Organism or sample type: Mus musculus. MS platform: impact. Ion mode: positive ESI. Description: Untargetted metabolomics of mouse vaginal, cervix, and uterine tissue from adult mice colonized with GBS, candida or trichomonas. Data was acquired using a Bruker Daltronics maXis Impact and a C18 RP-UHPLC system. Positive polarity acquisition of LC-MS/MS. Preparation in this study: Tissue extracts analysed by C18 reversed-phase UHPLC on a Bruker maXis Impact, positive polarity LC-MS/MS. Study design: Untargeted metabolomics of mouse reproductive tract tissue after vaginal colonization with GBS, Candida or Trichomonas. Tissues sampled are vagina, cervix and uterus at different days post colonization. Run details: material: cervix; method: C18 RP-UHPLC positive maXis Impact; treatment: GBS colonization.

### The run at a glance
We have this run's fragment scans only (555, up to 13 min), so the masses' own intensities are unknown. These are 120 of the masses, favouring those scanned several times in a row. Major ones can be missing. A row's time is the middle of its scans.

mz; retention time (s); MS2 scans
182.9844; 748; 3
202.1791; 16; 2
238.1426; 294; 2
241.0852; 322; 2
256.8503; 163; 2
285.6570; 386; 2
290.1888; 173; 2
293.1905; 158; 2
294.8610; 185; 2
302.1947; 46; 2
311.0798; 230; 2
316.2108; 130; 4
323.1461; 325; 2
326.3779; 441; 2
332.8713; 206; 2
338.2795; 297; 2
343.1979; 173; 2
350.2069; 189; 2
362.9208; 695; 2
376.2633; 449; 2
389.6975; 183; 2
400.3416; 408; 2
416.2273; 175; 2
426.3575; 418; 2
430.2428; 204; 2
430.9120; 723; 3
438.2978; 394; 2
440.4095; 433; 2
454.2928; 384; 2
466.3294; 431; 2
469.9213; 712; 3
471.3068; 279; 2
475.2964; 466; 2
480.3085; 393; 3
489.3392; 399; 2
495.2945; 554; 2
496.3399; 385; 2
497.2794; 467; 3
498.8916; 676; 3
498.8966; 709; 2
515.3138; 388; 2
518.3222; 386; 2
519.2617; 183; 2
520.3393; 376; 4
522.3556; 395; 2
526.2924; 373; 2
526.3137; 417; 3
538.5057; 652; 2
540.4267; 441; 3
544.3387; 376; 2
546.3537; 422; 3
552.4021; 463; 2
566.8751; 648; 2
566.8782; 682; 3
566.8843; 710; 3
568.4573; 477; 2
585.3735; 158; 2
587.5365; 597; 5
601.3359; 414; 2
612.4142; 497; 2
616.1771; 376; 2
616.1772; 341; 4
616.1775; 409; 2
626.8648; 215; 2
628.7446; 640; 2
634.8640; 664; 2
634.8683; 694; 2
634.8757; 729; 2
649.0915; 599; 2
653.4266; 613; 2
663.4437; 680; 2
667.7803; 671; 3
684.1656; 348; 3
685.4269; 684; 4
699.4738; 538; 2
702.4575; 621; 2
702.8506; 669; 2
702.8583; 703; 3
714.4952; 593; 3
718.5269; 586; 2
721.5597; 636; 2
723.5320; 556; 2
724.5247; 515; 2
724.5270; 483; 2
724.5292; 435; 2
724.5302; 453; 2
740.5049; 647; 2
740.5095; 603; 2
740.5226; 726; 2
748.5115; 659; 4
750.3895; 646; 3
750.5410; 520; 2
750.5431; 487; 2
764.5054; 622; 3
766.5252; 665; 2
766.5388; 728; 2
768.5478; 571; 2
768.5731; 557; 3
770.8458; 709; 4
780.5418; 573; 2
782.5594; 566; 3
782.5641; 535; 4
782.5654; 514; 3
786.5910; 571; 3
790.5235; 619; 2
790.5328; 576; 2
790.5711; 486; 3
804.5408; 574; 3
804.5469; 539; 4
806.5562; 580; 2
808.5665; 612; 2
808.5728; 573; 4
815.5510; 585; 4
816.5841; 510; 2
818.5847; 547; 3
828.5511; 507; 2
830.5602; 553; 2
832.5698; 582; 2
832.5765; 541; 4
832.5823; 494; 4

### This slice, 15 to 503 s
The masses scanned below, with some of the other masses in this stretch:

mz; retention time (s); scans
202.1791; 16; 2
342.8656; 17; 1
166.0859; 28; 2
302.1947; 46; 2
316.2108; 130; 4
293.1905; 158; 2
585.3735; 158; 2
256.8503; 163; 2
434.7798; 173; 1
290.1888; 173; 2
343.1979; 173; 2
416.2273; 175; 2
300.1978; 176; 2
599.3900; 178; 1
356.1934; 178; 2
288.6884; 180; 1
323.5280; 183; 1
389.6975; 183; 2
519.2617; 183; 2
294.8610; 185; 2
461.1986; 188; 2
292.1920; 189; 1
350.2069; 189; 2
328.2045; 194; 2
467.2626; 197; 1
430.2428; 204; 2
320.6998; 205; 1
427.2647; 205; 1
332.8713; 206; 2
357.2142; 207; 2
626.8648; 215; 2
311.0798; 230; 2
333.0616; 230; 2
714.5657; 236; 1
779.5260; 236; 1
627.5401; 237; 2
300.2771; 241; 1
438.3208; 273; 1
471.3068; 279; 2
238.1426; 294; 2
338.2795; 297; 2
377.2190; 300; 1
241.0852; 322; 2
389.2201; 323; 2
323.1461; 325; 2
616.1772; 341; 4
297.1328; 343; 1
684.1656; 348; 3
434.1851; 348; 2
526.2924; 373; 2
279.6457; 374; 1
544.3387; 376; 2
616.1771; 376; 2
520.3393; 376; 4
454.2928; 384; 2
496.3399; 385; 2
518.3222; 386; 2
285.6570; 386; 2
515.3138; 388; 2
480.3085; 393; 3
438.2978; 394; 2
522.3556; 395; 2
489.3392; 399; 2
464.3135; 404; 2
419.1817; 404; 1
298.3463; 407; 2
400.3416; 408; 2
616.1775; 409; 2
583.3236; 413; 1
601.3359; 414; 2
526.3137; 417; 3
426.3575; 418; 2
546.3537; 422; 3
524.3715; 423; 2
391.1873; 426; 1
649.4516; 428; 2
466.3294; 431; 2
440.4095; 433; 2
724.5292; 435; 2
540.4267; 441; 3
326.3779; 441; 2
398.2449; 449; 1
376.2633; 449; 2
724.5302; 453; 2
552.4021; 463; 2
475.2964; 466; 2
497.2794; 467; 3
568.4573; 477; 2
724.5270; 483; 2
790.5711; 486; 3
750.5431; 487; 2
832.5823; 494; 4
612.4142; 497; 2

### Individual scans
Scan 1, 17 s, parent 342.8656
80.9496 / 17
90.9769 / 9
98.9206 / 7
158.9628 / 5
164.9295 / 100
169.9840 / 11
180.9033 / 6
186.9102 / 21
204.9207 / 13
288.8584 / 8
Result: Reads as inorganic or metal-containing ion.

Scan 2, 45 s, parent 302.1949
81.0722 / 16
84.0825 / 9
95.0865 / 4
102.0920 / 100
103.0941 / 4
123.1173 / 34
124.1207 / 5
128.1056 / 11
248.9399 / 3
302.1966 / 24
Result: Best ion formula, uncertain: C15H28NO5+. This scan alone may not settle the call.
Peaks:
  302.1966 C15H28NO5+ precursor
  123.1173 C9H15+ loss of C6H13NO5
  102.0920 C5H12NO+

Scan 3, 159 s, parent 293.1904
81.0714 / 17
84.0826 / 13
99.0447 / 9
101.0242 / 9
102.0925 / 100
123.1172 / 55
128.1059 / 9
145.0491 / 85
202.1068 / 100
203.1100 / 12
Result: Fragments with one fitting formula: 123.1172 C9H15+. No confident formula. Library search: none.

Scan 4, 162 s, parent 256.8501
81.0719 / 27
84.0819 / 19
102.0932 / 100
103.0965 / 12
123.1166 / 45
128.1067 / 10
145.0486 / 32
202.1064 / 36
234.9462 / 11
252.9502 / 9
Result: No confident formula. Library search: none.

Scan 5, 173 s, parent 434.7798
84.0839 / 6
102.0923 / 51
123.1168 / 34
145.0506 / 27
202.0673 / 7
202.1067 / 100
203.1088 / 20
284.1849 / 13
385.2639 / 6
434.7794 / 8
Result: Fragments with one fitting formula: 123.1168 C9H15+, 102.0923 C5H12NO+. No confident formula. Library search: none.

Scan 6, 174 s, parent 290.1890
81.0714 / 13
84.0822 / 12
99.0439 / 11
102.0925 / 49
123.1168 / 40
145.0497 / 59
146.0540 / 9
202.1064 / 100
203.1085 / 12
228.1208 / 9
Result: Fragments with one fitting formula: 123.1168 C9H15+. No confident formula. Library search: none.

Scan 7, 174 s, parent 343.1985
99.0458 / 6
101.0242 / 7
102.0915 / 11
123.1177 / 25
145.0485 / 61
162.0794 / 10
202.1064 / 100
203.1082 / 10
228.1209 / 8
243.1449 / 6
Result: Fragments with one fitting formula: 123.1177 C9H15+, 101.0242 C4H5O3+. No confident formula. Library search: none.

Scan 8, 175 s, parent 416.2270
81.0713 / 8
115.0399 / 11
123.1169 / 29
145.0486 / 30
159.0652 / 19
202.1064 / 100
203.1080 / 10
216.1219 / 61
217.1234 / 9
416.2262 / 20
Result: Ion formula C20H34NO8+; adduct and structure open. This scan alone may not settle the call.

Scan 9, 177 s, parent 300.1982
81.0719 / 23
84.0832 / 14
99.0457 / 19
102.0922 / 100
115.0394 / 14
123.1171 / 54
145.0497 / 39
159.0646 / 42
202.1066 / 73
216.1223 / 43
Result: Probably not a sample metabolite as such: magnesium adduct ion, MgC12H31NO4Na+.

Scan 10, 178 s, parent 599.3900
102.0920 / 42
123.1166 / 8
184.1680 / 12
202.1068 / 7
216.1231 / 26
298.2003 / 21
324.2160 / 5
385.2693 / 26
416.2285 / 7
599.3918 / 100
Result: Fragments with one fitting formula: 123.1166 C9H15+, 102.0920 C5H12NO+. No confident formula. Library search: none.

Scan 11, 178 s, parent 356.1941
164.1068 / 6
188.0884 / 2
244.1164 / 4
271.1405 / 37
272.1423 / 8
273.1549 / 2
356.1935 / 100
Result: Ion formula C18H27N3NaO3+; adduct and structure open. This ion alone may not settle the call.

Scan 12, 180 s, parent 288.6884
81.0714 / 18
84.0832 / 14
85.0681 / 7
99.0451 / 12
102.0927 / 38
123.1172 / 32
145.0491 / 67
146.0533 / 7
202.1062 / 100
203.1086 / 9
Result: No confident formula. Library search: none.

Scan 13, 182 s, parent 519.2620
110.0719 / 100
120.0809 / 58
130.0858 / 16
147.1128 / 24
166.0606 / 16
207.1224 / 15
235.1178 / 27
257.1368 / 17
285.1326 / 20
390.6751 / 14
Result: Fragments with one fitting formula: 147.1128 C6H15N2O2+, 120.0809 C8H10N+. Commonly read as 120.0809 (phenylalanine immonium), though other structures fit. No confident formula. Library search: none.

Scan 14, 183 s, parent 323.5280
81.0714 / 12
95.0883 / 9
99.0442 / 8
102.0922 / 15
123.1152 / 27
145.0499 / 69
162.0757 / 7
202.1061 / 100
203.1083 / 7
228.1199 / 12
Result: Fragments with one fitting formula: 102.0922 C5H12NO+. No confident formula. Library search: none.

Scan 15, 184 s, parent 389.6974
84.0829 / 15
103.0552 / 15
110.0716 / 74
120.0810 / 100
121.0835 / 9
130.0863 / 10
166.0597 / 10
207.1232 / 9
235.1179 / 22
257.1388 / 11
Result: Fragments with one fitting formula: 120.0810 C8H10N+, 110.0716 C5H8N3+, 103.0552 C8H7+. Commonly read as 120.0810 (phenylalanine immonium), 110.0716 (histidine immonium), though other structures fit. No confident formula. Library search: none.

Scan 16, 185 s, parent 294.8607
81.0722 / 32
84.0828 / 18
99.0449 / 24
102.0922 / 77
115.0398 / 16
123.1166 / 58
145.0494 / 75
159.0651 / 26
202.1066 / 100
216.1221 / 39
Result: No confident formula. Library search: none.

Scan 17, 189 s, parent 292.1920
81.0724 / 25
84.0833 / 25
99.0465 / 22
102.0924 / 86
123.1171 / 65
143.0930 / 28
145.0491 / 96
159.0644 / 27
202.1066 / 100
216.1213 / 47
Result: Fragments with one fitting formula: 143.0930 C5H11N4O+, 123.1171 C9H15+, 102.0924 C5H12NO+. No confident formula. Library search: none.

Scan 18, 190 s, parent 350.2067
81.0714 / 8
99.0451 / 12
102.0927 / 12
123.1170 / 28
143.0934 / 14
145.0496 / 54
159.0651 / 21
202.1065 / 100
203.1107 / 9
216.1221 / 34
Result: Best ion formula, uncertain: C18H28N3O4+. This scan alone may not settle the call.

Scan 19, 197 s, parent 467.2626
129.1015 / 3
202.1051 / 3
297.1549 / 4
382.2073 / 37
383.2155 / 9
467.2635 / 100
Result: Best ion formula, uncertain: C24H36N4NaO4+. This scan alone may not settle the call.

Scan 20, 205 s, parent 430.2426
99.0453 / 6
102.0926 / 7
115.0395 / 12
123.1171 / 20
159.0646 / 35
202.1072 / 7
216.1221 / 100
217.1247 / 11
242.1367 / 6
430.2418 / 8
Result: Best ion formula, uncertain: C21H36NO8+. This scan alone may not settle the call.

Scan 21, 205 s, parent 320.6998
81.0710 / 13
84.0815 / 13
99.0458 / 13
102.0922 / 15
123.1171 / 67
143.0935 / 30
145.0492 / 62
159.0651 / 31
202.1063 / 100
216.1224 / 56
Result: Fragments with one fitting formula: 102.0922 C5H12NO+, 84.0815 C5H10N+. No confident formula. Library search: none.

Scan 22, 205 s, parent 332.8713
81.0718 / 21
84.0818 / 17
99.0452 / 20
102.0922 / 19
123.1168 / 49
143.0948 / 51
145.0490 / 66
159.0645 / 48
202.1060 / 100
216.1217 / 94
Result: Fragments with one fitting formula: 123.1168 C9H15+, 102.0922 C5H12NO+, 84.0818 C5H10N+. Commonly read as 84.0818 (lysine or pipecolate immonium), though other structures fit. No confident formula. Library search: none.

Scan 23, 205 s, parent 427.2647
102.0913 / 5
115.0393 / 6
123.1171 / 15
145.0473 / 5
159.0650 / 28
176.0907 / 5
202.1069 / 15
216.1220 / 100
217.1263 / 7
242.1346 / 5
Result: Fragments with one fitting formula: 123.1171 C9H15+, 115.0393 C5H7O3+. No confident formula. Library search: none.

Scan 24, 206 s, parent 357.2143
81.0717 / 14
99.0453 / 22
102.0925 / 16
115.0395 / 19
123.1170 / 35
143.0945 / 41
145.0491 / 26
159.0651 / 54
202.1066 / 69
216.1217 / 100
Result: Probably not a sample metabolite as such: magnesium adduct ion, MgC17H34N2O2Cl+.

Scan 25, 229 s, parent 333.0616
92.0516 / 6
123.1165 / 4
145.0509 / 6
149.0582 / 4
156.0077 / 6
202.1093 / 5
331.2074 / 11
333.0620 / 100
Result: Ion formula C12H14N4NaO4S+; adduct and structure open. This scan alone may not settle the call.

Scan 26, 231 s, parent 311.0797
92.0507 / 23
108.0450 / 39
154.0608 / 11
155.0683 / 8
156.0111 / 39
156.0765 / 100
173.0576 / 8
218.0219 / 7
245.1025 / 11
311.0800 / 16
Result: [M+H]+ of C12H14N4O4S, probably Sulfadimethoxine, COc1cc(NS(=O)(=O)c2ccc(N)cc2)nc(OC)n1.
Structure candidates for C12H14N4O4S [M+H]+, most likely first:
  0.79 Sulfadimethoxine, COc1cc(NS(=O)(=O)c2ccc(N)cc2)nc(OC)n1
  0.09 sulphamoprine, COc1cc(OC)nc(NS(=O)(=O)c2ccc(N)cc2)n1
  0.05 Sulfadoxine, COc1ncnc(NS(=O)(=O)c2ccc(N)cc2)c1OC
  0.07 other
Peaks:
  311.0800 C12H15N4O4S+ precursor
  156.0765 C6H10N3O2+ loss of C6H5NO2S
  156.0111 C6H6NO2S+ loss of C6H9N3O2
  154.0608 C6H8N3O2+ loss of C6H7NO2S
  108.0450 C6H6NO+

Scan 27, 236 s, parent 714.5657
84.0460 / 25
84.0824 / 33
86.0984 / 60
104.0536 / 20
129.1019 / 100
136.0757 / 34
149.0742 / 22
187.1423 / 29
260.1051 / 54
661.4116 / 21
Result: No confident formula. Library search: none.

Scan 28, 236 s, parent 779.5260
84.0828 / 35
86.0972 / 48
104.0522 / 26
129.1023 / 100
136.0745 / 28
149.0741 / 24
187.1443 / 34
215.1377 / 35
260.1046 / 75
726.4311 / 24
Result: Fragments with one fitting formula: 86.0972 C5H12N+. Commonly read as 86.0972 (leucine or isoleucine immonium), though other structures fit. No confident formula. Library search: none.

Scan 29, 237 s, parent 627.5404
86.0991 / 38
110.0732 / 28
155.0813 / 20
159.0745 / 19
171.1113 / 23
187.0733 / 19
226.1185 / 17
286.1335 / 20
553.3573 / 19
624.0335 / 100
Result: No confident formula. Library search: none.

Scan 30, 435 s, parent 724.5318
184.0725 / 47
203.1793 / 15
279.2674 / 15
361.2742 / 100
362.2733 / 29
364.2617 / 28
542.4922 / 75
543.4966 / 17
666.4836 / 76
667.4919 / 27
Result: Ion formula C41H75NO7P+; adduct and structure open.

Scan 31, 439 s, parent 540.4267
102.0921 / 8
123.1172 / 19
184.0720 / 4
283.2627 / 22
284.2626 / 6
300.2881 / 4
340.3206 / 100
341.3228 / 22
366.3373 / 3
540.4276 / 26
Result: C31H58NO6+; most likely C31H57NO6 as [M+H]+. No structure assigned.
Structure candidates for C31H57NO6 [M+H]+, most likely first:
  0.23 CCCCCCCCCCCCCCCC(=O)OCCN1C(C)(C)CC(OC(=O)CCC(=O)O)CC1(C)C (in silico)
  0.77 other
Peaks:
  540.4276 C31H58NO6+ precursor
  340.3206 C21H42NO2+
  283.2627 C18H35O2+
  123.1172 C9H15+
  102.0921 C5H12NO+

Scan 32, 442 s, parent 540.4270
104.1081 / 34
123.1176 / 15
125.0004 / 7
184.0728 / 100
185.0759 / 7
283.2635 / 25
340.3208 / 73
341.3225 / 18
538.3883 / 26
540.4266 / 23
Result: Fragments with one fitting formula: 123.1176 C9H15+, 104.1081 C5H14NO+. Commonly read as 104.1081 (choline), though other structures fit. No confident formula. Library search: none.

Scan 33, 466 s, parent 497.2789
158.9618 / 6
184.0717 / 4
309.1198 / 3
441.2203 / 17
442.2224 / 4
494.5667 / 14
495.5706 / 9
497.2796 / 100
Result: Best ion formula, uncertain: C24H41N4O5S+. This scan alone may not settle the call.

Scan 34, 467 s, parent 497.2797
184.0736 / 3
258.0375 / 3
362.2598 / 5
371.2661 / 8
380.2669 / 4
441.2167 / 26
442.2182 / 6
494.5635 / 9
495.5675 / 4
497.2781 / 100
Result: Tentatively Cc1c(C)c(S(=O)(=O)NC(N)=NCCCC(N)C(=O)OC(C)(C)C)c(C)c2c1OC(C)(C)CC2 (C24H40N4O5S, [M+H]+). This scan alone may not settle the call.
Structure candidates for C24H40N4O5S [M+H]+, most likely first:
  0.53 Cc1c(C)c(S(=O)(=O)NC(N)=NCCCC(N)C(=O)OC(C)(C)C)c(C)c2c1OC(C)(C)CC2
  0.47 other
Peaks:
  497.2781 C24H41N4O5S+ precursor
  441.2167 C20H33N4O5S+ loss of C4H8
  380.2669 C21H36N2O4+•
  371.2661 C18H35N4O4+ loss of C6H6OS

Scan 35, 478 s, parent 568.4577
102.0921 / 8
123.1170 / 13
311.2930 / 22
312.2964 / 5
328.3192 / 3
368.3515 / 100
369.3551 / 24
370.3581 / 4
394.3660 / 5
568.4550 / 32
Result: C33H62NO6+; most likely C33H61NO6 as [M+H]+. No structure assigned. This scan alone may not settle the call.
Structure candidates for C33H61NO6 [M+H]+, most likely first:
  0.18 CCCCCCCCCCCCCCCCCC(=O)OCCN1C(C)(C)CC(OC(=O)CCC(=O)O)CC1(C)C (in silico)
  0.82 other
Peaks:
  568.4550 C33H62NO6+ precursor
  368.3515 C23H46NO2+
  123.1170 C9H15+
  102.0921 C5H12NO+

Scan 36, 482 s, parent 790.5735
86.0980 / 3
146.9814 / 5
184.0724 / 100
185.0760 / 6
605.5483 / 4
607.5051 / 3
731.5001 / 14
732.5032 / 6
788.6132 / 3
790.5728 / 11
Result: Ion formula C44H82NNaO7P+; adduct and structure open. This ion alone may not settle the call.

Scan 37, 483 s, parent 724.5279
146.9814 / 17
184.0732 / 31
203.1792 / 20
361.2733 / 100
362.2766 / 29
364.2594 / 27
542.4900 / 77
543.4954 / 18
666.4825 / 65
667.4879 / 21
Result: Ion formula C41H75NO7P+; adduct and structure open.

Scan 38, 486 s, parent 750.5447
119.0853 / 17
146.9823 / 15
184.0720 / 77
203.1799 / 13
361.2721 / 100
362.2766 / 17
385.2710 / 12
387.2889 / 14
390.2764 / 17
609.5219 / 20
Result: Ion formula C43H77NO7P+; adduct and structure open. This scan alone may not settle the call.

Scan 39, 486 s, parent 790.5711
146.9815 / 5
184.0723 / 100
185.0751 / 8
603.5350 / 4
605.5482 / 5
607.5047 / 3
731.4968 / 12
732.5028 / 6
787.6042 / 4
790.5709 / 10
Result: Ion formula C44H82NNaO7P+; adduct and structure open. This ion alone may not settle the call.

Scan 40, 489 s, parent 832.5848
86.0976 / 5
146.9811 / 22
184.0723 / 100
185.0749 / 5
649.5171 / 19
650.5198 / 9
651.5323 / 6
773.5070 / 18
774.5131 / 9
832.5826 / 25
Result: Ion formula C48H83NO8P+; adduct and structure open. This scan alone may not settle the call.

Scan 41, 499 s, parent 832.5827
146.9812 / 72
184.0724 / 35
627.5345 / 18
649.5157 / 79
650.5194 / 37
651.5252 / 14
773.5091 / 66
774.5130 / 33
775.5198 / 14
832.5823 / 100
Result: Best ion formula, uncertain: C46H84NNaO8P+.
Peaks:
  832.5823 C46H84NNaO8P+ precursor
  773.5091 C43H75NaO8P+ loss of C3H9N
  146.9812 C2H5NaO4P+

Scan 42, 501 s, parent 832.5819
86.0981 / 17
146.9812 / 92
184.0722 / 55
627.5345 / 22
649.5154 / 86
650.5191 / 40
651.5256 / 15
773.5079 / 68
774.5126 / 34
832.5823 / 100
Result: Best ion formula, uncertain: C46H84NNaO8P+.
Peaks:
  832.5823 C46H84NNaO8P+ precursor
  773.5079 C43H75NaO8P+ loss of C3H9N
  146.9812 C2H5NaO4P+

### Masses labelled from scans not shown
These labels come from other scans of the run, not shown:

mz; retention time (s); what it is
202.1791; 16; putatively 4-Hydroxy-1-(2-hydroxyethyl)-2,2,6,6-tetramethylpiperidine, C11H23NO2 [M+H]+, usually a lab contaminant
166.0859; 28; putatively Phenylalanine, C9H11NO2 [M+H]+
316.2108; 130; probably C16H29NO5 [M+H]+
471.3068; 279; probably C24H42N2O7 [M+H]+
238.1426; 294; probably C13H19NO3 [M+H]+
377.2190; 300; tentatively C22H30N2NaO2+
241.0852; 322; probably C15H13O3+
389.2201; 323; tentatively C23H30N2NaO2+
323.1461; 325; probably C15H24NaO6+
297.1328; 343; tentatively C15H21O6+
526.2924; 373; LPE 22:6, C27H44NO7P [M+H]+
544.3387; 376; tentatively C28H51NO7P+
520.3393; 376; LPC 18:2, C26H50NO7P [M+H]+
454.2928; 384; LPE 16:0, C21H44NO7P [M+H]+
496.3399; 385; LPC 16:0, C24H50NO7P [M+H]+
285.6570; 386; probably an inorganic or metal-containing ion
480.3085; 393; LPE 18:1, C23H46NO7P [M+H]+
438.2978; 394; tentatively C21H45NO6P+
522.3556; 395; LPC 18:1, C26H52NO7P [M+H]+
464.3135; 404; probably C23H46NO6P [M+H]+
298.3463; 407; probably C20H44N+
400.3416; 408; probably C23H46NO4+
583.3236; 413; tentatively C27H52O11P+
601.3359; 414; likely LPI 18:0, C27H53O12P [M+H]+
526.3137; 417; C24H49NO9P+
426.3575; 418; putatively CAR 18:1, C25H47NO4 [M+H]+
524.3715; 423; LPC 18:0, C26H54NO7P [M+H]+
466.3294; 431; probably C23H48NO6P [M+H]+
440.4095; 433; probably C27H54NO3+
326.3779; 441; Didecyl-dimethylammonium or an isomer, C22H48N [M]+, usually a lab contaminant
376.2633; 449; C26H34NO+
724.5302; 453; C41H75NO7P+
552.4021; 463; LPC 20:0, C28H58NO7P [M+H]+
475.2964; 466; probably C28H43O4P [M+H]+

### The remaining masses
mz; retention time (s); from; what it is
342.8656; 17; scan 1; probably an inorganic or metal-containing ion
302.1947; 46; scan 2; tentatively C15H28NO5+
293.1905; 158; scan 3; not assigned
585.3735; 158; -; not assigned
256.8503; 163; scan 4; not assigned
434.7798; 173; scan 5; not assigned
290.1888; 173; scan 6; not assigned
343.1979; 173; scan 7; not assigned
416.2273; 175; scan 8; probably C20H34NO8+
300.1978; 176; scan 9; probably a magnesium adduct ion
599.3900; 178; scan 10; not assigned
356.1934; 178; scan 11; probably C18H27N3NaO3+
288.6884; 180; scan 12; not assigned
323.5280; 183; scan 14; not assigned
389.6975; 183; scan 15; not assigned
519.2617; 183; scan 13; not assigned
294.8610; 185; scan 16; not assigned
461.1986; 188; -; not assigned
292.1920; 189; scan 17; not assigned
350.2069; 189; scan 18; tentatively C18H28N3O4+
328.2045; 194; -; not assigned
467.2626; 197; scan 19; tentatively C24H36N4NaO4+
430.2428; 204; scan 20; tentatively C21H36NO8+
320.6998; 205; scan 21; not assigned
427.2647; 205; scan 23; not assigned
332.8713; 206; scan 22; not assigned
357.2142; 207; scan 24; probably a magnesium adduct ion
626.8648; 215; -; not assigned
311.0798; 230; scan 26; likely Sulfadimethoxine, C12H14N4O4S [M+H]+, often an added standard
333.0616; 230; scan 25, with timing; probably [M+Na]+ of the molecule that gives 311.0798 (likely Sulfadimethoxine), often an added standard
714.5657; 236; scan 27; not assigned
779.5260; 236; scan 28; not assigned
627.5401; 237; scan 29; not assigned
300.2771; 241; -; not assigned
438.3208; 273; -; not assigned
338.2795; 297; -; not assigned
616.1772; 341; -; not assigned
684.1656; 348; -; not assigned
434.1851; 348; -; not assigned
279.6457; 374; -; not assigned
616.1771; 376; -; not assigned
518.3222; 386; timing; probably [M+Na]+ of the molecule that gives 496.3399 (LPC 16:0)
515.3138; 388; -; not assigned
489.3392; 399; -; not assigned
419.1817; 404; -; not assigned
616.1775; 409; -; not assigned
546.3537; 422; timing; probably [M+Na]+ of the molecule that gives 524.3715 (LPC 18:0)
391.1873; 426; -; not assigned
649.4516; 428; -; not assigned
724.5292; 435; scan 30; probably C41H75NO7P+
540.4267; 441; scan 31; probably C31H57NO6 [M+H]+
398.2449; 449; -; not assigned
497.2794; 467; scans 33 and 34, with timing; tentatively Cc1c(C)c(S(=O)(=O)NC(N)=NCCCC(N)C(=O)OC(C)(C)C)c(C)c2c1OC(C)(C)CC2, C24H40N4O5S [M+H]+, though it may just be [M+Na]+ of the molecule that gives 475.2964 (C28H43O4P)
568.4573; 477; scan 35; probably C33H61NO6 [M+H]+
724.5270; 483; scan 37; probably C41H75NO7P+
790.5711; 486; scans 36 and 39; probably C44H82NNaO7P+
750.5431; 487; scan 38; probably C43H77NO7P+
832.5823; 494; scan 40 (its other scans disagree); probably C48H83NO8P+
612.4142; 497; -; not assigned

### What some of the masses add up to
- At 230 s, 2 masses probably come from one molecule, likely Sulfadimethoxine (C12H14N4O4S), often an added standard: 311.0798 [M+H]+ and 333.0616 [M+Na]+.
- At 385 s, 2 masses probably come from one molecule, LPC 16:0 (C24H50NO7P): 496.3399 [M+H]+ and 518.3222 [M+Na]+.
- At 423 s, 2 masses probably come from one molecule, LPC 18:0 (C26H54NO7P): 524.3715 [M+H]+ and 546.3537 [M+Na]+.